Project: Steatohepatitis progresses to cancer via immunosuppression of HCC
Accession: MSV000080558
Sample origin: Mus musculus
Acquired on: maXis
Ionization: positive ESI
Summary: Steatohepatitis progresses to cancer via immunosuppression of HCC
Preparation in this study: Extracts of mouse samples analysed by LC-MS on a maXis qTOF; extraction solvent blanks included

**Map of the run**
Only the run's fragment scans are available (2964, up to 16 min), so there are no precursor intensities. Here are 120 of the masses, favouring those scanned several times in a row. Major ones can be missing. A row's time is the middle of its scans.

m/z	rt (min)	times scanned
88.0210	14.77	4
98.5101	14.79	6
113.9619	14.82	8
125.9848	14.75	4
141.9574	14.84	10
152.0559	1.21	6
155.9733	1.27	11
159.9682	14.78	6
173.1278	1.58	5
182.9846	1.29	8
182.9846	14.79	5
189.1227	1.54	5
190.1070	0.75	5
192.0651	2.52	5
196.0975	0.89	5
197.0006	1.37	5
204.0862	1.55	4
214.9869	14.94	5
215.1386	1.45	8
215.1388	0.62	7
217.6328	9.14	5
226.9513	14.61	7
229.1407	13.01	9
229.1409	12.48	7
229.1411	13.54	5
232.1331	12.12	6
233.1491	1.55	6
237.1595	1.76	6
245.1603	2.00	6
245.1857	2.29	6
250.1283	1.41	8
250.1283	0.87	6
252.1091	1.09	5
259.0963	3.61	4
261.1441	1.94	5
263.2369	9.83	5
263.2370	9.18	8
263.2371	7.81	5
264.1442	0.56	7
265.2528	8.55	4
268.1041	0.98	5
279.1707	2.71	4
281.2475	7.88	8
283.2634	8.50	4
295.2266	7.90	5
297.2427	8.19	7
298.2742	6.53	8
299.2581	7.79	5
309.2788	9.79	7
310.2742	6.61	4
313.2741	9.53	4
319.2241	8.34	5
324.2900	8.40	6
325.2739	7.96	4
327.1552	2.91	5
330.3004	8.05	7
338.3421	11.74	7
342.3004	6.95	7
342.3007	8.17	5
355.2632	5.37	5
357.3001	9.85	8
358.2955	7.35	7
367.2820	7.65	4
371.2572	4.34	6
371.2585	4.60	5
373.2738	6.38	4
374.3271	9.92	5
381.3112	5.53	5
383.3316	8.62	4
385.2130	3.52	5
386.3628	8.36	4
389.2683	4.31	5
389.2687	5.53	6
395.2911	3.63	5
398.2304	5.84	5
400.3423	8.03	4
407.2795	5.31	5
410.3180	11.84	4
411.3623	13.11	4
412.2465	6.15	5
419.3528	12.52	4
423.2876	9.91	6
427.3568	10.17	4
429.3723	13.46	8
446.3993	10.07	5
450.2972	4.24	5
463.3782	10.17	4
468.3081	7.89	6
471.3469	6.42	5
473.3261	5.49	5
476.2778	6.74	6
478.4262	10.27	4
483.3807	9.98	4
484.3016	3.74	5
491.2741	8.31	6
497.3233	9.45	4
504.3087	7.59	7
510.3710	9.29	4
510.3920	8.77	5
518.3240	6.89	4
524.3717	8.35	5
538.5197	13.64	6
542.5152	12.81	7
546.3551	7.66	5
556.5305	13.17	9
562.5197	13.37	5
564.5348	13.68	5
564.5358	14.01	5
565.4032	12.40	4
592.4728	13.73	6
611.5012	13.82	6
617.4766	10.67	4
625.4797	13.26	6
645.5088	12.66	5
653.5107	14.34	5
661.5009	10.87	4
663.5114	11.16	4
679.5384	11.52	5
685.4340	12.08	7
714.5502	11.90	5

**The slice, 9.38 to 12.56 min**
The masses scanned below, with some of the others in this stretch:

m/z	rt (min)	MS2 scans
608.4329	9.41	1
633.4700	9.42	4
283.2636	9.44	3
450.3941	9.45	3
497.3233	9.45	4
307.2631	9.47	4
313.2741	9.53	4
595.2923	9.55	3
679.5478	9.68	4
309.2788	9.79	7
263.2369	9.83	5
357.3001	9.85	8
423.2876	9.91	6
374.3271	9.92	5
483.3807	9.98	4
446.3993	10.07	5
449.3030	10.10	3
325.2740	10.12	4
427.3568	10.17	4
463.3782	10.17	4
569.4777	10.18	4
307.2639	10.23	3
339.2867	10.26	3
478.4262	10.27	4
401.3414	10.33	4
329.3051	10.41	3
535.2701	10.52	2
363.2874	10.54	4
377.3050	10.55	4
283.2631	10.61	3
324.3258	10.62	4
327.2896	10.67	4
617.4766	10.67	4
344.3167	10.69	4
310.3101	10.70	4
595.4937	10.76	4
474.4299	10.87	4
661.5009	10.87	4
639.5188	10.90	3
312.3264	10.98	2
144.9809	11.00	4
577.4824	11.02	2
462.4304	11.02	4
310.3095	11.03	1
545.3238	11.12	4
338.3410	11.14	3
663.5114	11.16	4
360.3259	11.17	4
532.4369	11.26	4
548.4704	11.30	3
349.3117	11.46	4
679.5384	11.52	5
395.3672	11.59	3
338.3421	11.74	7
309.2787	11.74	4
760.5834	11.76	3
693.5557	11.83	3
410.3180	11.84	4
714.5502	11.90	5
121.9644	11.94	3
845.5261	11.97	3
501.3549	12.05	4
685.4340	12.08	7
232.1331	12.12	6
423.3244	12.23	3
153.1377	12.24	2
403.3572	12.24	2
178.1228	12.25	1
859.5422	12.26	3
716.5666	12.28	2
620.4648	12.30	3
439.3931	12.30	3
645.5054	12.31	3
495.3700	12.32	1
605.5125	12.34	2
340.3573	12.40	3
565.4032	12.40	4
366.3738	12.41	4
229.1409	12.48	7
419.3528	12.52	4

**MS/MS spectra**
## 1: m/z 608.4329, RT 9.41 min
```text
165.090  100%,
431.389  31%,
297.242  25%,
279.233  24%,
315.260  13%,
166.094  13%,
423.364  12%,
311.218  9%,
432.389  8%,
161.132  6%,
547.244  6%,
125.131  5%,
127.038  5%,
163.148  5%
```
Fragments with one fitting formula: 163.148 C12H19+, 161.132 C12H17+.

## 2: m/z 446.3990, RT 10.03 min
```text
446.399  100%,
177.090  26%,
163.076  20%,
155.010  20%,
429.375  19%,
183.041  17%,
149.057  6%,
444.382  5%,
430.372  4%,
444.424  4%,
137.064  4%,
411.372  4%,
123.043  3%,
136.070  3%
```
Composition C29H52NO2+; not identified further.

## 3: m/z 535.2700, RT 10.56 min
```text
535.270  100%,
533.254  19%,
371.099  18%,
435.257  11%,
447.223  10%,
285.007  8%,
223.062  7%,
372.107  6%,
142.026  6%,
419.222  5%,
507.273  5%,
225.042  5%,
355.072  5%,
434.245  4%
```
Neutral losses: CO to 507.273.

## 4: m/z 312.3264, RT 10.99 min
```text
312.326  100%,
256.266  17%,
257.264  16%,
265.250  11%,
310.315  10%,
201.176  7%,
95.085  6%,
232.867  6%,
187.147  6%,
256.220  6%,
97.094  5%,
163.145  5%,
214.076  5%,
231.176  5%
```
Composition C20H42NO+; not identified further. A better scan would help confirm this.

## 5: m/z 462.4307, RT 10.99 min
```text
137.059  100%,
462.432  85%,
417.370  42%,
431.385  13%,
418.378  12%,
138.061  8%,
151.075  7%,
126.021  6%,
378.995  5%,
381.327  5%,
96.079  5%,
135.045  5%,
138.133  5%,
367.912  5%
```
Ranked ion formulas (unconfirmed): C30H56NO2+ 0.54. The first would be C30H55NO2 as [M+H]+. Assuming C30H56NO2+: peaks explained: 417.370 C28H49O2+, 151.075 C9H11O2+, 137.059 C8H9O2+.

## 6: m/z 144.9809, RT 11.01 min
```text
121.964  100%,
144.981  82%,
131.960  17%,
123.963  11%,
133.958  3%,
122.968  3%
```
Reads as inorganic or metal-containing ion.

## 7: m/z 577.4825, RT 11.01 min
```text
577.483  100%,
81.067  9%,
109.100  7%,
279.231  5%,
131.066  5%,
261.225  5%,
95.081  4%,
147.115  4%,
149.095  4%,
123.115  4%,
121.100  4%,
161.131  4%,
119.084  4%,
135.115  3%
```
Best ion formula, uncertain: C36H65O5+.

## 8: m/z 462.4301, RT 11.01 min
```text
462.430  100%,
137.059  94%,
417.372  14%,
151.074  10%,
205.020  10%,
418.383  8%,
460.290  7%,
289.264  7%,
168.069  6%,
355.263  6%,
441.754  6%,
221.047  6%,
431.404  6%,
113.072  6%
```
Best ion formula, uncertain: C30H56NO2+.
Peak formulas, by exact mass: m/z 462.430 C30H56NO2+ precursor | m/z 417.372 C28H49O2+ | m/z 151.074 C9H11O2+ | m/z 137.059 C8H9O2+

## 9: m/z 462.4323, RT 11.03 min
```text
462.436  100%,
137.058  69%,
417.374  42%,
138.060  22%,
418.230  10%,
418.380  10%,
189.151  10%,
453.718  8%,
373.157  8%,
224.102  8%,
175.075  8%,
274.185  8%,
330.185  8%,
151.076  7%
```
Neutral losses: C2H7N to 417.374.

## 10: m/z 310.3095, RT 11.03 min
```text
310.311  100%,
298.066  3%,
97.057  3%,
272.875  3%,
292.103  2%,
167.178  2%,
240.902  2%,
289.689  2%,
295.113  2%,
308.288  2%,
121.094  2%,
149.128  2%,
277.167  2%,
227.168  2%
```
Best ion formula, uncertain: C20H40NO+. A better scan would help confirm this.

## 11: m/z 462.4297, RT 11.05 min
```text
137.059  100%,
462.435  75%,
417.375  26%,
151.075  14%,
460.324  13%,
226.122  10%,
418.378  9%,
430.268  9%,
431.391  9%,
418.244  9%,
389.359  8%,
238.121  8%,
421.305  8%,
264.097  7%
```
Ranked ion formulas (unconfirmed): C30H56NO2+ 0.28.

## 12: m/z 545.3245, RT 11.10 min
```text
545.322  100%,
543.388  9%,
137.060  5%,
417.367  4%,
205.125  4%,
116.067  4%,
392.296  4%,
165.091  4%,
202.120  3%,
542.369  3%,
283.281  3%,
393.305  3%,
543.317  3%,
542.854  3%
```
Fragments with one fitting formula: 165.091 C10H13O2+, 137.060 C8H9O2+.

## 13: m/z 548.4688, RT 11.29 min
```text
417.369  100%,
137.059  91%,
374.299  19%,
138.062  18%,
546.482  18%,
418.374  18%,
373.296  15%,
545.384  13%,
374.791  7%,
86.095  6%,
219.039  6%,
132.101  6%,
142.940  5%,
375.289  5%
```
Ranked ion formulas (unconfirmed): C34H62NO4+ 0.41.

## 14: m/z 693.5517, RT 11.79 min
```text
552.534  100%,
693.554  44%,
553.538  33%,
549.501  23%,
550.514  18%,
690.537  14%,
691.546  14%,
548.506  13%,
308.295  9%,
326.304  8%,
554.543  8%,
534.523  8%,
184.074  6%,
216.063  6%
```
Composition C37H78N2O7P+; not identified further. Likely class: Organic phosphoric acids and derivatives.
Peak formulas, by exact mass: m/z 693.554 C37H78N2O7P+ precursor | m/z 552.534 C35H70NO3+ | m/z 534.523 C35H68NO2+ | m/z 326.304 C20H40NO2+ | m/z 308.295 C20H38NO+ | m/z 216.063 C5H15NO6P+

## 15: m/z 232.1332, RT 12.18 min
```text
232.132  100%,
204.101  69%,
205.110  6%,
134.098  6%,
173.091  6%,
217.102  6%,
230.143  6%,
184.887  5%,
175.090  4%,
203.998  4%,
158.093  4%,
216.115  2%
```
Likely formula C14H17NO2 ([M+H]+, ion C14H18NO2+).
Peak formulas, by exact mass: m/z 232.132 C14H18NO2+ precursor | m/z 204.101 C12H14NO2+

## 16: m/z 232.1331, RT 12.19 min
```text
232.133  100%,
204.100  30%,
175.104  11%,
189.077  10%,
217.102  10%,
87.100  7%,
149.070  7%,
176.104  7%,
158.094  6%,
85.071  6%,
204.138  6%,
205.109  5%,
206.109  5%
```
Likely formula C14H17NO2 ([M+H]+, ion C14H18NO2+).

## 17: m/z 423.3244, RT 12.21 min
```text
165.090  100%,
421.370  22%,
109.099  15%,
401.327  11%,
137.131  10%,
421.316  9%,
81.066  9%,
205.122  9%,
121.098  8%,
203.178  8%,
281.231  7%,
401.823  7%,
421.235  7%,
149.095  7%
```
Best ion formula, uncertain: C29H43O2+. Likely class: Prenol lipids.
Peak formulas, by exact mass: m/z 205.122 C13H17O2+ | m/z 203.178 C15H23+ | m/z 165.090 C10H13O2+ | m/z 149.095 C10H13O+ | m/z 137.131 C10H17+
Ranked candidates: Vatiquinone, CC(C)=CCCC(C)=CCCC(C)=CCCC(C)(O)CCC1=C(C)C(=O)C(C)=C(C)C1=O as [M+H-H2O]+: 0.24 | CC(C)=CCCC(C)=CC=CC(C)=CCCC1(C)CCc2c(C)c(O)c(C)c(C)c2O1 as [M+H]+: 0.06 | other: 0.70

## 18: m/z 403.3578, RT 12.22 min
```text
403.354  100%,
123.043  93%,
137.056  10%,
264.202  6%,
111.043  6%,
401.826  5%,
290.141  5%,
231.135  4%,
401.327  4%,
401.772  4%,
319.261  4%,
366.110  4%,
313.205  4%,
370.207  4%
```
Likely formula C27H46O2 ([M+H]+, ion C27H47O2+). A better scan would help confirm this.
Peak formulas, by exact mass: m/z 403.354 C27H47O2+ precursor | m/z 319.261 C21H35O2+ | m/z 123.043 C7H7O2+

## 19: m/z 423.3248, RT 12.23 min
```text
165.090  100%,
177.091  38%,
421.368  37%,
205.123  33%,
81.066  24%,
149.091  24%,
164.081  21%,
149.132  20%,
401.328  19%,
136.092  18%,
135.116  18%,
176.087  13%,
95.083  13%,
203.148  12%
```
Best ion formula, uncertain: C29H43O2+.

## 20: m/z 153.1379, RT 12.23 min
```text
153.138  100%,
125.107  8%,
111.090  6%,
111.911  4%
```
Best ion formula, uncertain: C9H17N2+.

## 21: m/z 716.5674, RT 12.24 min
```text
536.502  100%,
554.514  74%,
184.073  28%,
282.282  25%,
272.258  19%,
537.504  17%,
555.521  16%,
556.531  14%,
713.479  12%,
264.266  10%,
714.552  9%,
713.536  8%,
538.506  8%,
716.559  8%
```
Likely formula C40H77NO9 ([M+H]+, ion C40H78NO9+). Likely class: Sphingolipids.
Peak formulas, by exact mass: m/z 556.531 C34H70NO4+ | m/z 554.514 C34H68NO4+ | m/z 536.502 C34H66NO3+ | m/z 272.258 C16H34NO2+

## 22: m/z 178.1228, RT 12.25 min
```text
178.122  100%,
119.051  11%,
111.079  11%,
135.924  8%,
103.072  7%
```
Best ion formula, uncertain: C11H16NO+.

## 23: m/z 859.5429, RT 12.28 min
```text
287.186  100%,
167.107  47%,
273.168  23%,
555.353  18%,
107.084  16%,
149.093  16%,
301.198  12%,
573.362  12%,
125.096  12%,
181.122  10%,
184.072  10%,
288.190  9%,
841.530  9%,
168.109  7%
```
Fragments with one fitting formula: 167.107 C10H15O2+, 125.096 C8H13O+.

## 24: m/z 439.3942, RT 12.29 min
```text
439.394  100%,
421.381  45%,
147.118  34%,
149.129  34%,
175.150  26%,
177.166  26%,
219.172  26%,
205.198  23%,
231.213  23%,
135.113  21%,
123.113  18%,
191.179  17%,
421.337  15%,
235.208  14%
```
Composition C31H51O+; not identified further.

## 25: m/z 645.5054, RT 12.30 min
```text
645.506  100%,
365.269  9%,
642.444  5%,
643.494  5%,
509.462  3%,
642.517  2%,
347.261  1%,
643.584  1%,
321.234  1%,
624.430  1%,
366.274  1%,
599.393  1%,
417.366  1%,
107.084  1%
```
Best ion formula, uncertain: C40H69O6+. A better scan would help confirm this.

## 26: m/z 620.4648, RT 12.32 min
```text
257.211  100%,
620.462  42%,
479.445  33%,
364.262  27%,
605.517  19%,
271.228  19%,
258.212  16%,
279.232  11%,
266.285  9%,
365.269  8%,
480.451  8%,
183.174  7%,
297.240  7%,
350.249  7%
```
Likely formula C33H66NO7P ([M+H]+, ion C33H67NO7P+). Likely class: Glycerophospholipids.
Peak formulas, by exact mass: m/z 620.462 C33H67NO7P+ precursor | m/z 479.445 C31H59O3+ | m/z 279.232 C18H31O2+ | m/z 271.228 C19H29N+• | m/z 257.211 C15H29O3+ | m/z 183.174 C12H23O+

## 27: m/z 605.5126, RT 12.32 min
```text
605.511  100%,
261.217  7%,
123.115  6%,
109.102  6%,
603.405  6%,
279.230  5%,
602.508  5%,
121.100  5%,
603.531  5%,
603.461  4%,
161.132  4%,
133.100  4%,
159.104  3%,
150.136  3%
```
Best ion formula, uncertain: C38H69O5+. A better scan would help confirm this.

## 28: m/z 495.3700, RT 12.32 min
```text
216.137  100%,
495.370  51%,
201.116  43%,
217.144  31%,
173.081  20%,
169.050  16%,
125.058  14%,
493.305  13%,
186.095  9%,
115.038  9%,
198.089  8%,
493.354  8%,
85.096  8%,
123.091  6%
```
Fragments with one fitting formula: 123.091 C7H11N2+, 115.038 C5H7O3+.

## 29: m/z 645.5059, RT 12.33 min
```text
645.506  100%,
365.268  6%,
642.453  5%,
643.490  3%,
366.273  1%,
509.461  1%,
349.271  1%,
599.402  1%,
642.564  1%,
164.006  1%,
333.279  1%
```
Best ion formula, uncertain: C38H70NaO6+.

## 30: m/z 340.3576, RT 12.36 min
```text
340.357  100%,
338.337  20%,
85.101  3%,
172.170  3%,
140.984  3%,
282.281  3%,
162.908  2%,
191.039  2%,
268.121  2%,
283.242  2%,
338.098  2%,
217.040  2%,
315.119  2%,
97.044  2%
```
Best ion formula, uncertain: C22H46NO+. A better scan would help confirm this.

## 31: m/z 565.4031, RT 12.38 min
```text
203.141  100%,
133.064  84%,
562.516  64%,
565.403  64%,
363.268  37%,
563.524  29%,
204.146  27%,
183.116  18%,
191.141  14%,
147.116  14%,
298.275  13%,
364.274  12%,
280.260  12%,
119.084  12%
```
Composition C40H53O2+; not identified further. A better scan would help confirm this. Much of the strong signal is not assigned to this ion.

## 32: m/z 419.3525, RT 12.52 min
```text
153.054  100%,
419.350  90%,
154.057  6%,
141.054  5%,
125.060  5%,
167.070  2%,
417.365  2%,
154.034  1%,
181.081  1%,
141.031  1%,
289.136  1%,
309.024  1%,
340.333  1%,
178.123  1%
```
Likely formula C27H46O3 ([M+H]+, ion C27H47O3+).
Peak formulas, by exact mass: m/z 419.350 C27H47O3+ precursor | m/z 153.054 C8H9O3+ | m/z 141.054 C7H9O3+ | m/z 125.060 C7H9O2+
Ranked candidates for C27H46O3 [M+H]+: CCCCCCCCCCCCCCCCCCCCC1=CC(=O)C=C(OC)C1=O (in silico): 0.08 | COc1c(O)cc(O)cc1CCC(C)CCCC(C)CCCC(C)CCC=C(C)C: 0.04 | other: 0.88

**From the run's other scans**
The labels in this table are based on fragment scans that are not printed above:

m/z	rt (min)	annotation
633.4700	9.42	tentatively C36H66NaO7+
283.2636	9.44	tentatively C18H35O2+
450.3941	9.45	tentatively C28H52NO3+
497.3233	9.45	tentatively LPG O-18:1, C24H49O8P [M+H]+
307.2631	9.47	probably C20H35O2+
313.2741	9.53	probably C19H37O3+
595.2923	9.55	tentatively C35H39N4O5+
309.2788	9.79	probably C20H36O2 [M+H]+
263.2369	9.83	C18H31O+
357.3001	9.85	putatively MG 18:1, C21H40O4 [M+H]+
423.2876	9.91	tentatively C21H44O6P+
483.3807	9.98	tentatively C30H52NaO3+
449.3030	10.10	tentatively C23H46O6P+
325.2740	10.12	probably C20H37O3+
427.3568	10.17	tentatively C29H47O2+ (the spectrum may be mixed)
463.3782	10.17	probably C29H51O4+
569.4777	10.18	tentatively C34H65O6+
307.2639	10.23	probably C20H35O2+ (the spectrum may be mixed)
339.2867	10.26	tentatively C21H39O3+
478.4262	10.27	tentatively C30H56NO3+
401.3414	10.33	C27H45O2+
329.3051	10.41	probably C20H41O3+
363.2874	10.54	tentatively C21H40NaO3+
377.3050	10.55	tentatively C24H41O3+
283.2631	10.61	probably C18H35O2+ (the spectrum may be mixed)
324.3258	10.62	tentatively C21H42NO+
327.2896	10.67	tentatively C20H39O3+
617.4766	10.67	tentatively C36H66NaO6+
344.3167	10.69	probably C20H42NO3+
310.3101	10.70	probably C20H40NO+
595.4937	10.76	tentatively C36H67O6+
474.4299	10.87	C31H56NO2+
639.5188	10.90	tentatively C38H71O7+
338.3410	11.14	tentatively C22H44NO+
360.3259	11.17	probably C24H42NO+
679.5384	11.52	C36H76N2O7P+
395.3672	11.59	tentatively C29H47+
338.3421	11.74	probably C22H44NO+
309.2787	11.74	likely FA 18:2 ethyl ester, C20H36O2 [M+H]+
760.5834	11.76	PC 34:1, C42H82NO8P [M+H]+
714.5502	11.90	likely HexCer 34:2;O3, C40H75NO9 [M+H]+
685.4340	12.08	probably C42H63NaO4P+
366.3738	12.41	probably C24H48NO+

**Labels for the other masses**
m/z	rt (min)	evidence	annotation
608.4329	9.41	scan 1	no label
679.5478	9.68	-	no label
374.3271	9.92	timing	probably [M+NH4]+ of the molecule that gives 357.3001 (putatively MG 18:1)
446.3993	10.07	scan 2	probably C29H52NO2+
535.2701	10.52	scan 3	no label
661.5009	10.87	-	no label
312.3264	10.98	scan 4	probably C20H42NO+
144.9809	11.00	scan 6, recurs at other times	probably an inorganic or metal-containing ion (perhaps background, or a peak's tail)
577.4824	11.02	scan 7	tentatively C36H65O5+
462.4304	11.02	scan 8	tentatively C30H56NO2+
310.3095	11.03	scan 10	tentatively C20H40NO+
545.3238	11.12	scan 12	no label
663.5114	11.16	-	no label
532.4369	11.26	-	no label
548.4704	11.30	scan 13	no label
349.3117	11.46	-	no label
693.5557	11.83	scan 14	C37H78N2O7P+
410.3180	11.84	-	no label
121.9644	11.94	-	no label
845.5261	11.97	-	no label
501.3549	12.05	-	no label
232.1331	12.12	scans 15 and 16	probably C14H17NO2 [M+H]+
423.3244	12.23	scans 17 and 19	tentatively C29H43O2+
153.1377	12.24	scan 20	tentatively C9H17N2+
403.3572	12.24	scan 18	probably C27H46O2 [M+H]+
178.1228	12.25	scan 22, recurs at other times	tentatively C11H16NO+ (perhaps background, or a peak's tail)
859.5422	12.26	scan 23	no label
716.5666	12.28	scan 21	probably C40H77NO9 [M+H]+
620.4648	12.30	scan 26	probably C33H66NO7P [M+H]+
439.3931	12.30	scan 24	probably C31H51O+
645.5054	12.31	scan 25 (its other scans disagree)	tentatively C40H69O6+
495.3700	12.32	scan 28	no label
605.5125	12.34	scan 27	tentatively C38H69O5+
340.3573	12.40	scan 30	tentatively C22H46NO+
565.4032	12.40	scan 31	probably C40H53O2+ (the spectrum may be mixed)
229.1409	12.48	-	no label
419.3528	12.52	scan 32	probably C27H46O3 [M+H]+

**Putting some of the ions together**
- At 9.85 min, 2 masses probably come from one molecule, putatively MG 18:1 (C21H40O4): 357.3001 [M+H]+ and 374.3271 [M+NH4]+.